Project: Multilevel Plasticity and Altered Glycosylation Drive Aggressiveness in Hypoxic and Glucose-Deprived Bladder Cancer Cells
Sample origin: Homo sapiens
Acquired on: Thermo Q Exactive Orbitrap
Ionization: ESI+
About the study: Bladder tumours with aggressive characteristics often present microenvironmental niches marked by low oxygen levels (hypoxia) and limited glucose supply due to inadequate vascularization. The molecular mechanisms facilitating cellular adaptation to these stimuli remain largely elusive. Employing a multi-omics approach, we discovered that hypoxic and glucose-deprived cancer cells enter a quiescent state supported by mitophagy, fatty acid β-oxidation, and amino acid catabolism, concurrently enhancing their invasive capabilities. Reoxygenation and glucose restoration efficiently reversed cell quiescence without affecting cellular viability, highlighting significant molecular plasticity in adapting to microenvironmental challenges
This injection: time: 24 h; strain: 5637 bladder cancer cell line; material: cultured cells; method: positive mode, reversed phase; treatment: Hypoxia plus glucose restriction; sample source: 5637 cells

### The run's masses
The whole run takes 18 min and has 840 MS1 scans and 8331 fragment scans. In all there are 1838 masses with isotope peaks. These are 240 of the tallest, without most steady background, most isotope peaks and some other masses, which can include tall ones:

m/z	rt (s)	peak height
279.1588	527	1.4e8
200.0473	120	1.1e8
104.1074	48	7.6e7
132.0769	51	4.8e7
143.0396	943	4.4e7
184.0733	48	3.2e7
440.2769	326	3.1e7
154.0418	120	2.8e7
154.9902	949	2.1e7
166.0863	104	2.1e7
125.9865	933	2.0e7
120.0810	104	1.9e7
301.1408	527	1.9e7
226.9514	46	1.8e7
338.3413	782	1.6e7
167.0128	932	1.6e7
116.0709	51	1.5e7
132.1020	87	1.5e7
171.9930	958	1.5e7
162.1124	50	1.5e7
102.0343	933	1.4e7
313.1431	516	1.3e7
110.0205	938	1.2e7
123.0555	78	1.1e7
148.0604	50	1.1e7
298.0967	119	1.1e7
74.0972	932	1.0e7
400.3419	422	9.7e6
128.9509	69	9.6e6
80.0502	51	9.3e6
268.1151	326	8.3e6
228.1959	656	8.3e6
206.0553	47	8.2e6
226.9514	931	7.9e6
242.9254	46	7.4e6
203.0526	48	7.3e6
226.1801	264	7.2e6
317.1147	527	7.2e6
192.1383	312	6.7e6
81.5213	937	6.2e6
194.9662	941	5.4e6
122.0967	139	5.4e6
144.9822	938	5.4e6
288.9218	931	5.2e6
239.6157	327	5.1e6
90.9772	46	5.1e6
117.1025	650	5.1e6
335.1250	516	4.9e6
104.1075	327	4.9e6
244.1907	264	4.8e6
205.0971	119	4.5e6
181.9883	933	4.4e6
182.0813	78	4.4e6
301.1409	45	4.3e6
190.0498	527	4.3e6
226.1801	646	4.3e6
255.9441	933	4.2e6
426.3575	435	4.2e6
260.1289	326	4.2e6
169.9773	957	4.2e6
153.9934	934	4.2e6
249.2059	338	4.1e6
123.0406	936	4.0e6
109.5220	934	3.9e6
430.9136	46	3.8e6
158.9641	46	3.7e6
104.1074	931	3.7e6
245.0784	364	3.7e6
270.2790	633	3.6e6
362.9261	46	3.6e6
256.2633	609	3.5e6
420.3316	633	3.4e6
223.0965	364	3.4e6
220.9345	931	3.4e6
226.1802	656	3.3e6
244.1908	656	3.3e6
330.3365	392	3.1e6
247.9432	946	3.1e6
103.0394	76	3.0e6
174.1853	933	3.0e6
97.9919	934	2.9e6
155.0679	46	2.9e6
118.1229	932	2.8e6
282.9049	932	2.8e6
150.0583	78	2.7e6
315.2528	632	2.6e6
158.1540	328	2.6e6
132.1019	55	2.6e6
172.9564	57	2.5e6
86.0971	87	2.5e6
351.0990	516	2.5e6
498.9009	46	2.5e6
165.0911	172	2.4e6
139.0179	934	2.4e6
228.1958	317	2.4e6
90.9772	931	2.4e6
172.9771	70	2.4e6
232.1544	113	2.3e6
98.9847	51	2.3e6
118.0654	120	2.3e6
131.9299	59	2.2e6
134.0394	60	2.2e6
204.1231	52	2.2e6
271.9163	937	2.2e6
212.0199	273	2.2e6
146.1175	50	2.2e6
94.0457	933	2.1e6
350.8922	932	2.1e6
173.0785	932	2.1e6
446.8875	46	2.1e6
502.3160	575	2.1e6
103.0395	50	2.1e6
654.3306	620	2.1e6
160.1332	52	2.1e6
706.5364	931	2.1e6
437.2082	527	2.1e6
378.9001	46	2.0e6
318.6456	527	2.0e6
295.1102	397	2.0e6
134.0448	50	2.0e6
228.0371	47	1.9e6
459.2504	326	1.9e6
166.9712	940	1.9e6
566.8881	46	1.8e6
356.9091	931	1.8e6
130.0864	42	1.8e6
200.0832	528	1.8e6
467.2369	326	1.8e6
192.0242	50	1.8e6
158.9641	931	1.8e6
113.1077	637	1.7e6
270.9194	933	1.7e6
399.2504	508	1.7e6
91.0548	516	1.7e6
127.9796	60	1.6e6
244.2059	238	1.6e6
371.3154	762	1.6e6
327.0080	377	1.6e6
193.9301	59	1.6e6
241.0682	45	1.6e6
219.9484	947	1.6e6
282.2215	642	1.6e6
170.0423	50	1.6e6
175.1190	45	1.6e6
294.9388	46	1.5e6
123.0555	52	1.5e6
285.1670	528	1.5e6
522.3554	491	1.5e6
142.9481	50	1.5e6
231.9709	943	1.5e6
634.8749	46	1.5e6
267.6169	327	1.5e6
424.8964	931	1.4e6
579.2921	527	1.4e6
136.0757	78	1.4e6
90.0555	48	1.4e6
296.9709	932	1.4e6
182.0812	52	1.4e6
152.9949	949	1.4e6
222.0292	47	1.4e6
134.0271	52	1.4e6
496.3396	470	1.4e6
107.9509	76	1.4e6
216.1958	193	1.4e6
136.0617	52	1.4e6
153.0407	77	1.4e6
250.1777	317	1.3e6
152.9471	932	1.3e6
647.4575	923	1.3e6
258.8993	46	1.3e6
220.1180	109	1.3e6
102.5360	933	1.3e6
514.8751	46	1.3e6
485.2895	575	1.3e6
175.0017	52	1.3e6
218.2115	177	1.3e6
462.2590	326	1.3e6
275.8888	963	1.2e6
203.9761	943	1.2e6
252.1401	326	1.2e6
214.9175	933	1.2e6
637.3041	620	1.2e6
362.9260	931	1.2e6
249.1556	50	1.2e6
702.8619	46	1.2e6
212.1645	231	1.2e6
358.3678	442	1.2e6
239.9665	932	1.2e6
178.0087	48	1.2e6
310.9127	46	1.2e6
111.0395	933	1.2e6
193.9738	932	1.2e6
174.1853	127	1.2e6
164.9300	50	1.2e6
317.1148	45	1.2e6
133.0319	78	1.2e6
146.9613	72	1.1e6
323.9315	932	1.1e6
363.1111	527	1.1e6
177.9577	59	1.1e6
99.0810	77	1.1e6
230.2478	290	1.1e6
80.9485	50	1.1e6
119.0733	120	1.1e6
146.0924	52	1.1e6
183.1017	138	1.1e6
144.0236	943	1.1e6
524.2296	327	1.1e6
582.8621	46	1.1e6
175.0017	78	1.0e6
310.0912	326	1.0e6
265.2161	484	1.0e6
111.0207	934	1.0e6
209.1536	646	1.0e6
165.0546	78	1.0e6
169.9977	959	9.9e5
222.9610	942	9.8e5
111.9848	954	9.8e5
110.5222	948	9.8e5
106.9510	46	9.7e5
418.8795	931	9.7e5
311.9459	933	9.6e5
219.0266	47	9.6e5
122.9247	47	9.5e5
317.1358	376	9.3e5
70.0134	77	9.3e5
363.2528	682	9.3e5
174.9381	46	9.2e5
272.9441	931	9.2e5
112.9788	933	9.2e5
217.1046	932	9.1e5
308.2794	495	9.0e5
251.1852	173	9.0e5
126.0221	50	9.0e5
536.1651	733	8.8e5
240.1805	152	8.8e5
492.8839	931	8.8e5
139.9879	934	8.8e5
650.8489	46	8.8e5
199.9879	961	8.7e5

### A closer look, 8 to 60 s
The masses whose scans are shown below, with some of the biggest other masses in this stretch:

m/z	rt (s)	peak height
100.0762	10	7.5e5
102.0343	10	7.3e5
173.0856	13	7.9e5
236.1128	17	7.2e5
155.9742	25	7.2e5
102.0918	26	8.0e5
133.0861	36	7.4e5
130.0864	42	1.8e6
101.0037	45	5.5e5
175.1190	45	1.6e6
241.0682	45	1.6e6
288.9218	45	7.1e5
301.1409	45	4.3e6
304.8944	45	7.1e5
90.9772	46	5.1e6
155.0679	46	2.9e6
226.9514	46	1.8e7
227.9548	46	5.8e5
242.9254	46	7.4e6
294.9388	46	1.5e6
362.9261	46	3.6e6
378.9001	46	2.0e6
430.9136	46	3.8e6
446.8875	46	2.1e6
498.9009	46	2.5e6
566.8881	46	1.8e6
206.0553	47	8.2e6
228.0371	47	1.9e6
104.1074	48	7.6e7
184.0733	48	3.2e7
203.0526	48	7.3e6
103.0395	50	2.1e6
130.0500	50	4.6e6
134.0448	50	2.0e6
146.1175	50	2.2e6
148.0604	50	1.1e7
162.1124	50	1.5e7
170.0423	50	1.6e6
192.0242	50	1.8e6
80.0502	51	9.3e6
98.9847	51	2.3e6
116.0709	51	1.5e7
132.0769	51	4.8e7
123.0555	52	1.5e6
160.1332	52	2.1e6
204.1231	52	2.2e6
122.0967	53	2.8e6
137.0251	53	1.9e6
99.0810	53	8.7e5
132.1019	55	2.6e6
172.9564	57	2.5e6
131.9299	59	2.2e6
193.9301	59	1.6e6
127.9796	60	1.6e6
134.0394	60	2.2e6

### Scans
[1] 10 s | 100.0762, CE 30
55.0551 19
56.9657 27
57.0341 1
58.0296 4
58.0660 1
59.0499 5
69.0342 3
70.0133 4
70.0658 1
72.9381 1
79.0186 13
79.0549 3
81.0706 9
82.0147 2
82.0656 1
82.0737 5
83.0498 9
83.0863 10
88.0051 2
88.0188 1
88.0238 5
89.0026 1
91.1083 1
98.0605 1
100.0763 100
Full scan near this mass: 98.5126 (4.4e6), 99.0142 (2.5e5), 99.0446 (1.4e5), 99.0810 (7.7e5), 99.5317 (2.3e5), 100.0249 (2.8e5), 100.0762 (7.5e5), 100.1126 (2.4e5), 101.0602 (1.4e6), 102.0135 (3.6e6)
Best ion formula, uncertain: C5H10NO+. The spectrum may be mixed.

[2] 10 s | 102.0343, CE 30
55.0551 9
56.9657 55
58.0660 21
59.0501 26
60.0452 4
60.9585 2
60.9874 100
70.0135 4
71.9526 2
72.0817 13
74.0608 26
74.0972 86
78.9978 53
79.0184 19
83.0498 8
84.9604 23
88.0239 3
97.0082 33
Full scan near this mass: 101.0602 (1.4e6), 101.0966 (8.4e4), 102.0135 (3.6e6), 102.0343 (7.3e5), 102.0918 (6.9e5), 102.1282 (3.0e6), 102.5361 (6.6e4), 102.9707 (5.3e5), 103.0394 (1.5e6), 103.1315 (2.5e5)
Formula: undetermined. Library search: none. The spectrum may be mixed.

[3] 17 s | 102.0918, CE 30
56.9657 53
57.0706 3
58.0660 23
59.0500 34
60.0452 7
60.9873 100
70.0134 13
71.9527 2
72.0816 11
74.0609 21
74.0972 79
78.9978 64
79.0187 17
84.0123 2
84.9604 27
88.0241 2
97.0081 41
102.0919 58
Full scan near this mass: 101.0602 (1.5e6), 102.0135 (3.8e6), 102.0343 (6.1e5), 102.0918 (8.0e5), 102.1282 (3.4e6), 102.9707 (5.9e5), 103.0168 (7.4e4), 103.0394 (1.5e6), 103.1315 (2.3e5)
Mass differences fit CO to 74.0972. Fragments with one fitting formula: 74.0972 C4H12N+, 74.0609 C3H8NO+, 72.0816 C4H10N+, 60.0452 C2H6NO+, 59.0500 C3H7O+, 58.0660 C3H8N+. Formula: undetermined. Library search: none. The spectrum may be mixed.

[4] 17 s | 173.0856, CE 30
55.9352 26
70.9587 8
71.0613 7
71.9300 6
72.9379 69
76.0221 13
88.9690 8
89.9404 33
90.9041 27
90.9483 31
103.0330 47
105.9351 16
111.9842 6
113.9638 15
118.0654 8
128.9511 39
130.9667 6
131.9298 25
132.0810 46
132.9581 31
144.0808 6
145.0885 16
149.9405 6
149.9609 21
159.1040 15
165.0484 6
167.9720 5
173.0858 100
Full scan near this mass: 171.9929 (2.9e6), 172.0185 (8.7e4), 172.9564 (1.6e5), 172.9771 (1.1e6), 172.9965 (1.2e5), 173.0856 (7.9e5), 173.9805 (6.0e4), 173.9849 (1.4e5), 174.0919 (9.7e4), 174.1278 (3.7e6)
Best ion formula, uncertain: C6H13N4S+. The call may need more than this one scan. Some main peaks are unassigned, so the spectrum may be mixed. The spectrum may be mixed.

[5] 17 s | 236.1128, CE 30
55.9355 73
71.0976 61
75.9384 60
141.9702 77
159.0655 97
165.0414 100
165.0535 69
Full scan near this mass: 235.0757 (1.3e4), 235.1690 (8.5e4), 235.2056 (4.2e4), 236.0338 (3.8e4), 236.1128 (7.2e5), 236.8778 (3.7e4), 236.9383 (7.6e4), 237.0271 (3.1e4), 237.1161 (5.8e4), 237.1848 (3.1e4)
Best ion formula, uncertain: C9H18NO6+.

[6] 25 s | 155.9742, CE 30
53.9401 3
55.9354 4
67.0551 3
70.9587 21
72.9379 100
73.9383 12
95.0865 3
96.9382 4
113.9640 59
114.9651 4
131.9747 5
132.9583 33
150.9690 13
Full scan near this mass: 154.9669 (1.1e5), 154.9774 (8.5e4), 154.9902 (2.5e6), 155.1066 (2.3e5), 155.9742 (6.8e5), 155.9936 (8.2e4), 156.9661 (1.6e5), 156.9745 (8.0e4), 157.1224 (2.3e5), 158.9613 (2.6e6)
Reads as inorganic or metal-containing ion.

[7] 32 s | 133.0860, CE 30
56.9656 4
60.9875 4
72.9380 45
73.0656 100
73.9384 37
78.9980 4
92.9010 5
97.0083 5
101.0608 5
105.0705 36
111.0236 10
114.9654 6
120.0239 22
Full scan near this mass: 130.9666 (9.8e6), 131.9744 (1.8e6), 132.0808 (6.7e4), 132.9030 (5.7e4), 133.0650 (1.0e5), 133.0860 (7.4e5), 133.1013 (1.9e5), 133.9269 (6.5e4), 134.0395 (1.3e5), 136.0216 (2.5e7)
C6H13O3+; most likely C6H12O3 as [M+H]+. No structure assigned. Some main peaks are unassigned, so the spectrum may be mixed.

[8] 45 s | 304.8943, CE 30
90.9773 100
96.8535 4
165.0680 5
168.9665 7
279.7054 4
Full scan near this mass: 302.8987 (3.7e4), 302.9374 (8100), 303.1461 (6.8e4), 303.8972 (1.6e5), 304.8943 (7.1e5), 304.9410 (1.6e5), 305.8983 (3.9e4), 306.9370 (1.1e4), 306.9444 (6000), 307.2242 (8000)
Reads as inorganic or metal-containing ion.

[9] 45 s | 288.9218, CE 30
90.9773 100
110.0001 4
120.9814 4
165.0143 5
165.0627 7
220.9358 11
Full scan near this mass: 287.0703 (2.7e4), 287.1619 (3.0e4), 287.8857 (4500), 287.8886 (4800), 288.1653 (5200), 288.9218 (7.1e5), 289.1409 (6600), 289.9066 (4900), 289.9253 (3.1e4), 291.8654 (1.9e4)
Reads as inorganic or metal-containing ion.

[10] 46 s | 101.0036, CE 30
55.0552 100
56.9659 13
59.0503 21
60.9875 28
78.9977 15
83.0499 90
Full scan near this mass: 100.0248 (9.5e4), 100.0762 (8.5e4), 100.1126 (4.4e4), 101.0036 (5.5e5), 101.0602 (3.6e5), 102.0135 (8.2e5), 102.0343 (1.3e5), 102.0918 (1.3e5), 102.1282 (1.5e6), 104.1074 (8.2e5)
Formula: undetermined. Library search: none.

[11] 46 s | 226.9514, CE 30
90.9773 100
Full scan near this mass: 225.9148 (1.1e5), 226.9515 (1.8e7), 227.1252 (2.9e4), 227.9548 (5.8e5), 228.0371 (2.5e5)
Reads as salt cluster ion. A better scan would help confirm this.

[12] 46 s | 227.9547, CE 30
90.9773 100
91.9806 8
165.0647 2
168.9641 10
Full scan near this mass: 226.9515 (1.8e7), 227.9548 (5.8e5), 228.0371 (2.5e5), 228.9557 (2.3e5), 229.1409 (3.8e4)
Reads as inorganic or metal-containing ion.

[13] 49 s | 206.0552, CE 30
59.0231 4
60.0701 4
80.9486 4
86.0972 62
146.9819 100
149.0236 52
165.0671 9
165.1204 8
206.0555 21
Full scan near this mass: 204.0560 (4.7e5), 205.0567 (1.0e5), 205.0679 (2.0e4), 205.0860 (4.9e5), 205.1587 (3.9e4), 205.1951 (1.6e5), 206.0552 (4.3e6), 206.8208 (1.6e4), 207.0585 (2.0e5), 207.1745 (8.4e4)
Likely Phosphocholine, C[N+](C)(C)CCOP(=O)([O-])O (C5H14NO4P, [M+Na]+).
Chance of each structure for C5H14NO4P [M+Na]+: Phosphocholine, C[N+](C)(C)CCOP(=O)([O-])O, p=0.77 | not listed, p=0.23
Peak formulas, by exact mass: 206.0555: precursor | 146.9819: C2H5NaO4P+ loss of C3H9N | 86.0972: C5H12N+

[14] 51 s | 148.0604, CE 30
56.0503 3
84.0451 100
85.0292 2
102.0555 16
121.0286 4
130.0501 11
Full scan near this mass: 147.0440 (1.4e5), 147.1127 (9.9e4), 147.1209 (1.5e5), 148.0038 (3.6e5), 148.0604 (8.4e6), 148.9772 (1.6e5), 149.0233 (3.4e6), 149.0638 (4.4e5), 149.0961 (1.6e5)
glutamic acid, C5H9NO4, [M+H]+, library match (level 2). SMILES NC(CCC(=O)O)C(=O)O No standard was run, so an isomer is possible. Belongs to Organic acids and derivatives / Carboxylic acids and derivatives.
Peak formulas, by exact mass: 130.0501: C5H8NO3+ loss of H2O | 102.0555: C4H8NO2+ loss of CH2O2 | 85.0292: C4H5O2+ loss of CH5NO2 | 84.0451: C4H6NO+ loss of CH2O2 + H2O | 56.0503: C3H6N+ loss of C2H4O4

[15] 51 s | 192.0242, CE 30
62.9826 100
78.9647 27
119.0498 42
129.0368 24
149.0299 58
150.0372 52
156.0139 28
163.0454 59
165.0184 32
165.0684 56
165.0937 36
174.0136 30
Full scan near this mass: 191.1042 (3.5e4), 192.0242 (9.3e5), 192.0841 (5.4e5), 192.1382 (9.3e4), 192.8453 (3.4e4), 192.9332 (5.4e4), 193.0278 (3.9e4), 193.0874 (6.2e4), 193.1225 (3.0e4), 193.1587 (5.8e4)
Comes out with scan 14, and the two masses fit one molecule, C5H9NO4, as [M+H]+ there and [M+2Na-H]+ here. Without that clue: Mass differences fit H2O to 174.0136, C5H7NO3 to 62.9826. Formula: undetermined. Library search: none.

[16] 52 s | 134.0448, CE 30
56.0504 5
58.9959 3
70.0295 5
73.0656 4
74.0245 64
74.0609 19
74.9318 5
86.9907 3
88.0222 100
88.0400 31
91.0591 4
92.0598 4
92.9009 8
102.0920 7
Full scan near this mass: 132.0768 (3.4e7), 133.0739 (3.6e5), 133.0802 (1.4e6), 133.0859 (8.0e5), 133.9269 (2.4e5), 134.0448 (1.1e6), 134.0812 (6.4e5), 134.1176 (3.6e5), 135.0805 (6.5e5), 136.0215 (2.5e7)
Likely Aspartic acid, NC(CC(=O)O)C(=O)O (C4H7NO4, [M+H]+). Likely class: Carboxylic acids and derivatives. The spectrum may be mixed.
Chance of each structure for C4H7NO4 [M+H]+: Aspartic acid, NC(CC(=O)O)C(=O)O, p=0.82 | 4,4-dihydroxyazetidine-2-carboxylic acid, O=C(O)C1CC(O)(O)N1, p=0.05 | not listed, p=0.13
Peak formulas, by exact mass: 88.0400: C3H6NO2+ loss of CH2O2 | 74.0245: C2H4NO2+ loss of C2H4O2 | 70.0295: C3H4NO+ loss of CH2O2 + H2O | 56.0504: C3H6N+ loss of CH2O4

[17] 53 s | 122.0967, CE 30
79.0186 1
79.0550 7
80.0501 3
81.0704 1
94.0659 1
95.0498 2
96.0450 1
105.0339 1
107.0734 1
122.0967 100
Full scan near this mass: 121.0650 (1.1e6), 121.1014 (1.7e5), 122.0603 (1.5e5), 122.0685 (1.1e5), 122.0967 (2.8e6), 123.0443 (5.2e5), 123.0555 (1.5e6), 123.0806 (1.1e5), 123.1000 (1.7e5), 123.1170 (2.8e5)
C8H12N+; most likely C8H11N as [M+H]+. No structure assigned.
Peak formulas, by exact mass: 122.0967: precursor | 107.0734: C7H9N+• | 94.0659: C6H8N+ loss of C2H4 | 81.0704: C6H9+ loss of C2H3N | 80.0501: C5H6N+ loss of C3H6 | 79.0550: C6H7+ loss of C2H5N

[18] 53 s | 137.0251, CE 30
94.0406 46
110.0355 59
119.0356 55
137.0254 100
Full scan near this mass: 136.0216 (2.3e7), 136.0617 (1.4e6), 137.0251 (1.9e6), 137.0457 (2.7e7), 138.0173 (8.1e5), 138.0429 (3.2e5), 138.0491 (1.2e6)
Best ion formula, uncertain: C7H6NS+. The selected precursor is its M+1 isotope peak. The spectrum may be mixed.

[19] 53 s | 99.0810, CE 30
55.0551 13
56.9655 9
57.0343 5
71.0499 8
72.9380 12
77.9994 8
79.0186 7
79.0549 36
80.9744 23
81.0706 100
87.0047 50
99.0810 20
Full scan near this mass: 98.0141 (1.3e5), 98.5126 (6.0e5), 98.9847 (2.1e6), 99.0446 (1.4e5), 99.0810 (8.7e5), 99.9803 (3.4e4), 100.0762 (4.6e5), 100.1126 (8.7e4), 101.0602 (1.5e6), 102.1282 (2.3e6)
The ion is C6H11O+. The spectrum may be mixed.

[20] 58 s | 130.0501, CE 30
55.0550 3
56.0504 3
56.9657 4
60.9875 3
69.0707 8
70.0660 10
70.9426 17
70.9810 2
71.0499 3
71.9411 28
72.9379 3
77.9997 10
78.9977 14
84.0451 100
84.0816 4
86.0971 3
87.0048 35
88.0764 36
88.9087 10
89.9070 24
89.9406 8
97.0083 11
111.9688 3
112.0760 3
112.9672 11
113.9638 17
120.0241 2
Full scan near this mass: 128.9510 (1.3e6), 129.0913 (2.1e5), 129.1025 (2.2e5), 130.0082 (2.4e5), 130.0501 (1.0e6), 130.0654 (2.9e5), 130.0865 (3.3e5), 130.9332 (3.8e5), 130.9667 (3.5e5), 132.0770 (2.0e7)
Comes out with scan 14, whose fragments include this mass, so it may be a piece broken off in the ion source. From this scan alone: The ion is C5H8NO3+. Some main peaks are unassigned, so the spectrum may be mixed. The spectrum may be mixed.

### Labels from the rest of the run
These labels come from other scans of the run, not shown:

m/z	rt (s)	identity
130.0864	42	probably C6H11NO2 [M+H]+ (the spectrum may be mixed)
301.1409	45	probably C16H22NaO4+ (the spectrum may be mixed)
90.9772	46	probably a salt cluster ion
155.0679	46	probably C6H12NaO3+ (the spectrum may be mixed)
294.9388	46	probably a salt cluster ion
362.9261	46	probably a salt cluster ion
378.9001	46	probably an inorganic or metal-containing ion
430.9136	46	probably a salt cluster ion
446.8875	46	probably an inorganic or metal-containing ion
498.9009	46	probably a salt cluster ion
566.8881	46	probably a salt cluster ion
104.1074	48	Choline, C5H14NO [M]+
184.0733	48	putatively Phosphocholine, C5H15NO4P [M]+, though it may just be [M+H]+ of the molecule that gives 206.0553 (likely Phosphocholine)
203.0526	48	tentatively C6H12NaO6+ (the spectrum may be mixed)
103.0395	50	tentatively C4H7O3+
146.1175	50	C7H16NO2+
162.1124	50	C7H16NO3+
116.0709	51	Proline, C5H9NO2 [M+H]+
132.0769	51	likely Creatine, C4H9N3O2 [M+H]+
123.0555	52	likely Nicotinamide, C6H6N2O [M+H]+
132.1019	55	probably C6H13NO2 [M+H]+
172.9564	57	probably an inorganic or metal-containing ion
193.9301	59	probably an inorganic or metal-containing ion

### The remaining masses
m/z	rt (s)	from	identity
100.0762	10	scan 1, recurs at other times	tentatively C5H10NO+ (the spectrum may be mixed) (perhaps background, or a peak's tail)
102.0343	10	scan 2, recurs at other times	unassigned (perhaps background, or a peak's tail)
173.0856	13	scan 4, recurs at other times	tentatively C6H13N4S+ (the spectrum may be mixed) (perhaps background, or a peak's tail)
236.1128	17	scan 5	tentatively C9H18NO6+
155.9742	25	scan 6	probably an inorganic or metal-containing ion
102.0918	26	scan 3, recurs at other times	unassigned (perhaps background, or a peak's tail)
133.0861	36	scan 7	probably C6H12O3 [M+H]+ (the spectrum may be mixed)
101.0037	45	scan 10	unassigned
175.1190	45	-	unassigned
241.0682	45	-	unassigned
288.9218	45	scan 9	probably an inorganic or metal-containing ion
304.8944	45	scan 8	probably an inorganic or metal-containing ion
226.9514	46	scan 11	probably a salt cluster ion
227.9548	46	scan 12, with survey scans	probably an isotope peak of 226.9514
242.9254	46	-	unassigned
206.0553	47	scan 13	likely Phosphocholine, C5H14NO4P [M+Na]+
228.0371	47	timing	probably [M+2Na-H]+ of the molecule that gives 206.0553 (likely Phosphocholine)
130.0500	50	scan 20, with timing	C5H8NO3+, probably an in-source fragment of the molecule that gives 148.0604 (putatively glutamic acid)
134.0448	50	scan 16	likely Aspartic acid, C4H7NO4 [M+H]+ (the spectrum may be mixed)
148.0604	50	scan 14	putatively glutamic acid, C5H9NO4 [M+H]+
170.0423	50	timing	probably [M+Na]+ of the molecule that gives 148.0604 (putatively glutamic acid)
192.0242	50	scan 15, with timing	probably [M+2Na-H]+ of the molecule that gives 148.0604 (putatively glutamic acid)
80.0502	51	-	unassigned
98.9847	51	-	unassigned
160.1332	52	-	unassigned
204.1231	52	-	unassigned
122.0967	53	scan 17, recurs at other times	probably C8H11N [M+H]+ (perhaps background, or a peak's tail)
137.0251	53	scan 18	perhaps an isotope peak of C7H6NS+
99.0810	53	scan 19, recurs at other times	probably C6H11O+ (the spectrum may be mixed) (perhaps background, or a peak's tail)
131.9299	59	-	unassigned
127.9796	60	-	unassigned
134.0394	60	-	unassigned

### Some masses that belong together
- At 47 s, 2 masses probably come from one molecule, likely Phosphocholine (C5H14NO4P): 206.0553 [M+Na]+ and 228.0371 [M+2Na-H]+.
- At 50 s, 4 masses probably come from one molecule, putatively glutamic acid (C5H9NO4): 148.0604 [M+H]+, 170.0423 [M+Na]+, 192.0242 [M+2Na-H]+ and 130.0500 fragment.